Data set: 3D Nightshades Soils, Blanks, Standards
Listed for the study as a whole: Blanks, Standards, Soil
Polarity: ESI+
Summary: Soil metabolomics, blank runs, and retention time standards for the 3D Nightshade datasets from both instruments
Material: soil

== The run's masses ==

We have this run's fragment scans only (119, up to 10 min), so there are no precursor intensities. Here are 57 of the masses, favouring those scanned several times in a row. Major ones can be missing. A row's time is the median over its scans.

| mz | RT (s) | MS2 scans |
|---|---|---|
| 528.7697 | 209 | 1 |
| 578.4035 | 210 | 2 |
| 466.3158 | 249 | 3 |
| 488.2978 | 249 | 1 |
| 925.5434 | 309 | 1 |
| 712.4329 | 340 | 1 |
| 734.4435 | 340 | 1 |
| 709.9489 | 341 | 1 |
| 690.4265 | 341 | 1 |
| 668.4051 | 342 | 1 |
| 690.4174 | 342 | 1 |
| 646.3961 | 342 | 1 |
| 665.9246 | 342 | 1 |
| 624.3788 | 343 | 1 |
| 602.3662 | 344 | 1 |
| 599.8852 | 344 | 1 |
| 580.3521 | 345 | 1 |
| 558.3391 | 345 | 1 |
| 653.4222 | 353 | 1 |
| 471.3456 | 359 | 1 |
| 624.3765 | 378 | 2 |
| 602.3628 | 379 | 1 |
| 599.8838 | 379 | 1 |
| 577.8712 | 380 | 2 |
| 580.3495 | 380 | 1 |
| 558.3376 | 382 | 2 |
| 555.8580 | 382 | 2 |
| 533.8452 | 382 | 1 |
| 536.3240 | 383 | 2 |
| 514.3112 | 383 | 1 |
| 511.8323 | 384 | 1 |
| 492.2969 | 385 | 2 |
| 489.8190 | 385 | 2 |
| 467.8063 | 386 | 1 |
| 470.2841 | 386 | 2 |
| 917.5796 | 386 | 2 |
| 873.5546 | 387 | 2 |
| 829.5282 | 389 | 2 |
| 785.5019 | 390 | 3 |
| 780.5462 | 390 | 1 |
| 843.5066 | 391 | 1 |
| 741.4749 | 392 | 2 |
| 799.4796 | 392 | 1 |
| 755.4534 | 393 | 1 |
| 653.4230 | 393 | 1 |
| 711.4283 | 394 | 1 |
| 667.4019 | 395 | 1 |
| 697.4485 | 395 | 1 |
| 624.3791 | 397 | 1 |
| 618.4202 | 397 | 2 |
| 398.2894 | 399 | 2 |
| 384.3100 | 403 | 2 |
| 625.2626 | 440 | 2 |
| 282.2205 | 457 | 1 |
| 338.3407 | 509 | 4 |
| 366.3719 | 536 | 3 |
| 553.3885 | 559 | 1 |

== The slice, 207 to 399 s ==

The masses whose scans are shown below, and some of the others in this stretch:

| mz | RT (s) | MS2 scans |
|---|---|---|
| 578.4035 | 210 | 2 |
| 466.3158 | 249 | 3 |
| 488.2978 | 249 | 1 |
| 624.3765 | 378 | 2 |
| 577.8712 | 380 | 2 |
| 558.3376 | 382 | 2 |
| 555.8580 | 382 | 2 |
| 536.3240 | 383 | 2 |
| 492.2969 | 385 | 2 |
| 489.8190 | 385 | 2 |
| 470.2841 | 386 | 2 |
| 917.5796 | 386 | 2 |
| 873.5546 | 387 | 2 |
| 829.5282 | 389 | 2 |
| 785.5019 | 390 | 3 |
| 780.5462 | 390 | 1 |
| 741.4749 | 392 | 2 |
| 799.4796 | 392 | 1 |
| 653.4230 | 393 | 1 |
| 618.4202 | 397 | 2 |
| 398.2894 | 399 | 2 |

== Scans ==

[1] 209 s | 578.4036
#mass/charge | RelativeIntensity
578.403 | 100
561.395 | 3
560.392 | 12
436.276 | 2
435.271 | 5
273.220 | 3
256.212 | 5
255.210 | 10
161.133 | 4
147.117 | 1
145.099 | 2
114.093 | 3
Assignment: Likely CC1CCC2(NC1)OC1CC3C4CCC5CC(OC6OC(CO)C(O)C(O)C6O)CCC5(C)C4CCC3(C)C1C2C or a close isomer (C33H55NO7, [M+H]+). Class: Steroids and steroid derivatives.
Peak formulas, by exact mass: 578.403: precursor; 560.392: C33H54NO6+; 435.271: C25H39O6+; 273.220: C19H29O+; 255.210: C19H27+; 161.133: C12H17+; 147.117: C11H15+; 114.093: C6H12NO+

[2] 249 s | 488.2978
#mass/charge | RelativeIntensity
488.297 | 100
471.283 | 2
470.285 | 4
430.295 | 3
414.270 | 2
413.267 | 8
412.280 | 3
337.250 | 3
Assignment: Tentatively glycocholic acid, CC(CCC(=O)NCC(=O)O)C1CCC2C3C(O)CC4CC(O)CCC4(C)C3CC(O)C12C (C26H43NO6, [M+Na]+).
Peak formulas, by exact mass: 488.297: precursor; 470.285: C26H41NNaO5+
Candidates for C26H43NO6 [M+Na]+, with the chance of each: glycocholic acid, CC(CCC(=O)NCC(=O)O)C1CCC2C3C(O)CC4CC(O)CCC4(C)C3CC(O)C12C, p=0.58; CC(CCC(=O)NCC(=O)O)C1CCC2C3CC(O)C4CC(O)CCC4(C)C3CC(O)C12C, p=0.04; not listed, p=0.38

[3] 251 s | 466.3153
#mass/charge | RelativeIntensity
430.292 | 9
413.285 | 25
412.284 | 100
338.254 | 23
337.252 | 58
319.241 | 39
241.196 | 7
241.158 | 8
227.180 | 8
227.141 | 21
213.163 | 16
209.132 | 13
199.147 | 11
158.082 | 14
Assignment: Comes out with scan 2, and together they fit one molecule, C26H43NO6, as [M+Na]+ there and [M+H]+ here. Tentative: glycocholic acid (C26H43NO6, [M+H]+), CC(CCC(=O)NCC(=O)O)C1CCC2C3C(O)CC4CC(O)CCC4(C)C3CC(O)C12C, or a close isomer. The isomer glycohyocholic acid (CC(CCC(=O)NCC(=O)O)C1CCC2C3C(O)C(O)C4CC(O)CCC4(C)C3CCC12C) fits about as well.
Peak formulas, by exact mass: 430.292: C26H40NO4+; 412.284: C26H38NO3+; 337.252: C24H33O+; 319.241: C24H31+; 241.196: C18H25+; 241.158: C17H21O+; 227.180: C17H23+; 227.141: C16H19O+; 213.163: C16H21+; 209.132: C16H17+; 199.147: C15H19+; 158.082: C7H12NO3+

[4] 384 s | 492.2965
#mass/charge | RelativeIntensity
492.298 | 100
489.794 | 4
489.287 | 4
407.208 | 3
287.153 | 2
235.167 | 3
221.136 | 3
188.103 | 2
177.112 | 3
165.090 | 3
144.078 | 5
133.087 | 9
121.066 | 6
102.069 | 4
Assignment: Formula candidates: C27H42NO7+, score 0.19; C24H46NO7S+, score 0.11. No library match.

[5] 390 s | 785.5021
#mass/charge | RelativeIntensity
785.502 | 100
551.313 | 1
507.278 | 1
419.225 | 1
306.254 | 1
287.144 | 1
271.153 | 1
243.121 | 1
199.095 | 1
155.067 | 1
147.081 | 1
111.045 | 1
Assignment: Tentatively CCC(C)(C)c1ccc(OCCOCCOCCOCCOCCOCCOCCOCCOCCOCCOCCOCCO)c(C(C)(C)CC)c1 (C40H74O13, [M+Na]+). Another ion of the same compound would help confirm this.
Peak formulas, by exact mass: 785.502: precursor; 551.313: C28H48NaO9+; 155.067: C6H12NaO3+; 147.081: C10H11O+; 111.045: C6H7O2+

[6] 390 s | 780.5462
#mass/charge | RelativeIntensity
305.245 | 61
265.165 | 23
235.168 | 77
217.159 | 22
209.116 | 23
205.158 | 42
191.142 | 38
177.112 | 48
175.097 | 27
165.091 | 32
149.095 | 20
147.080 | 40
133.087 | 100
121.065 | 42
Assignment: Appears at about the same time as scan 5, and together they fit one molecule, C40H74O13, as [M+Na]+ there and [M+NH4]+ here. Likely CCC(C)(C)c1ccc(OCCOCCOCCOCCOCCOCCOCCOCCOCCOCCOCCOCCO)c(C(C)(C)CC)c1 (C40H74O13, [M+NH4]+).
Peak formulas, by exact mass: 305.245: C20H33O2+ (piece *CCOCCOc1ccc(C(C)(C)CC)cc1C(C)(C)CC); 265.165: C12H25O6+ (piece *CCOCCOCCOCCOCCOCCO); 235.168: C15H23O2+; 217.159: C15H21O+; 209.116: C12H17O3+; 205.158: C14H21O+; 191.142: C13H19O+; 175.097: C8H15O4+; 165.091: C10H13O2+; 149.095: C10H13O+; 147.080: C10H11O+; 121.065: C8H9O+
Candidates for C40H74O13 [M+NH4]+, with the chance of each: CCC(C)(C)c1ccc(OCCOCCOCCOCCOCCOCCOCCOCCOCCOCCOCCOCCO)c(C(C)(C)CC)c1, p=0.71; not listed, p=0.29

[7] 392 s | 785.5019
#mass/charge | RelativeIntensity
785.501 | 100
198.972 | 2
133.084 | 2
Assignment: Elutes with scan 6, and the two masses fit one molecule, C40H74O13, as [M+NH4]+ there and [M+Na]+ here. Tentatively CCC(C)(C)c1ccc(OCCOCCOCCOCCOCCOCCOCCOCCOCCOCCOCCOCCO)c(C(C)(C)CC)c1 (C40H74O13, [M+Na]+). Another ion of the same compound would help confirm this.

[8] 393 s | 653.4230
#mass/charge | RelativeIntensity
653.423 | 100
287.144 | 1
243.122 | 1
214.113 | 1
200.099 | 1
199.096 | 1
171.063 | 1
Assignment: Tentatively CCC(C)(C)c1ccc(OCCOCCOCCOCCOCCOCCOCCOCCOCCO)c(C(C)(C)CC)c1 (C34H62O10, [M+Na]+). Another ion of the same compound would help confirm this.
Peak formulas, by exact mass: 653.423: precursor; 199.096: C10H15O4+; 171.063: C6H12NaO4+

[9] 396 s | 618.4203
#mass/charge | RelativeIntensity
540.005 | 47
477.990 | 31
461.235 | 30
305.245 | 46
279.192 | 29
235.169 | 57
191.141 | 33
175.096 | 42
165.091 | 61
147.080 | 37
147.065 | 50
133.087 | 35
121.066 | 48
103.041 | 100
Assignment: Formula candidates: C32H60NO10+, score 0.13. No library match.

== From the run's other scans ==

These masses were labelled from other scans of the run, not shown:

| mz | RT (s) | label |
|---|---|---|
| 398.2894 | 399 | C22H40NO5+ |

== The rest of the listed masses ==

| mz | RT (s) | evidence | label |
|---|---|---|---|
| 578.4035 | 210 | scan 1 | likely CC1CCC2(NC1)OC1CC3C4CCC5CC(OC6OC(CO)C(O)C(O)C6O)CCC5(C)C4CCC3(C)C1C2C or an isomer, C33H55NO7 [M+H]+ |
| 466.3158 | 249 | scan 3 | tentatively glycocholic acid or an isomer, C26H43NO6 [M+H]+ |
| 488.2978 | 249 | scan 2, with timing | probably [M+Na]+ of the molecule that gives 466.3158 (tentatively glycocholic acid or an isomer) |
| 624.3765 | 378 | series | likely a PEG-type polymer or detergent, in a series with steps of C2H4O |
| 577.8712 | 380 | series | likely a PEG-type polymer or detergent, in a series with steps of C2H4O |
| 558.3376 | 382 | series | likely a PEG-type polymer or detergent, in a series with steps of C2H4O |
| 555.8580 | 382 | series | likely a PEG-type polymer or detergent, in a series with steps of C2H4O |
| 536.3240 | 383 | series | likely a PEG-type polymer or detergent, in a series with steps of C2H4O |
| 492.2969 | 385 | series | likely a PEG-type polymer or detergent, in a series with steps of C2H4O |
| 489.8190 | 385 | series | likely a PEG-type polymer or detergent, in a series with steps of C2H4O |
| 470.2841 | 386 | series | likely a PEG-type polymer or detergent, in a series with steps of C2H4O |
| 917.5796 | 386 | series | likely a PEG-type polymer or detergent, in a series with steps of C2H4O |
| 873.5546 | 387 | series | likely a PEG-type polymer or detergent, in a series with steps of C2H4O |
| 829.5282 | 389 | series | likely a PEG-type polymer or detergent, in a series with steps of C2H4O |
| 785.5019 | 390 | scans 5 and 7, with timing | probably [M+Na]+ of the molecule that gives 780.5462 (C40H74O13), usually a lab contaminant |
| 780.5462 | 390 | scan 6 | likely CCC(C)(C)c1ccc(OCCOCCOCCOCCOCCOCCOCCOCCOCCOCCOCCOCCO)c(C(C)(C)CC)c1, C40H74O13 [M+NH4]+, usually a lab contaminant |
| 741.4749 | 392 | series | likely a PEG-type polymer or detergent, in a series with steps of C2H4O |
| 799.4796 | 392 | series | likely a PEG-type polymer or detergent, in a series with steps of C2H4O |
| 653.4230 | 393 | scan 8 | tentatively CCC(C)(C)c1ccc(OCCOCCOCCOCCOCCOCCOCCOCCOCCO)c(C(C)(C)CC)c1, C34H62O10 [M+Na]+, usually a lab contaminant |
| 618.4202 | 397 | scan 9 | unknown |

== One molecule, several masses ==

- At 249 s, 2 masses probably come from one molecule, tentatively glycocholic acid or an isomer (C26H43NO6): 466.3158 [M+H]+ and 488.2978 [M+Na]+.
- At 390 s, 2 masses probably come from one molecule, likely CCC(C)(C)c1ccc(OCCOCCOCCOCCOCCOCCOCCOCCOCCOCCOCCOCCO)c(C(C)(C)CC)c1 (C40H74O13), usually a lab contaminant: 780.5462 [M+NH4]+ and 785.5019 [M+Na]+.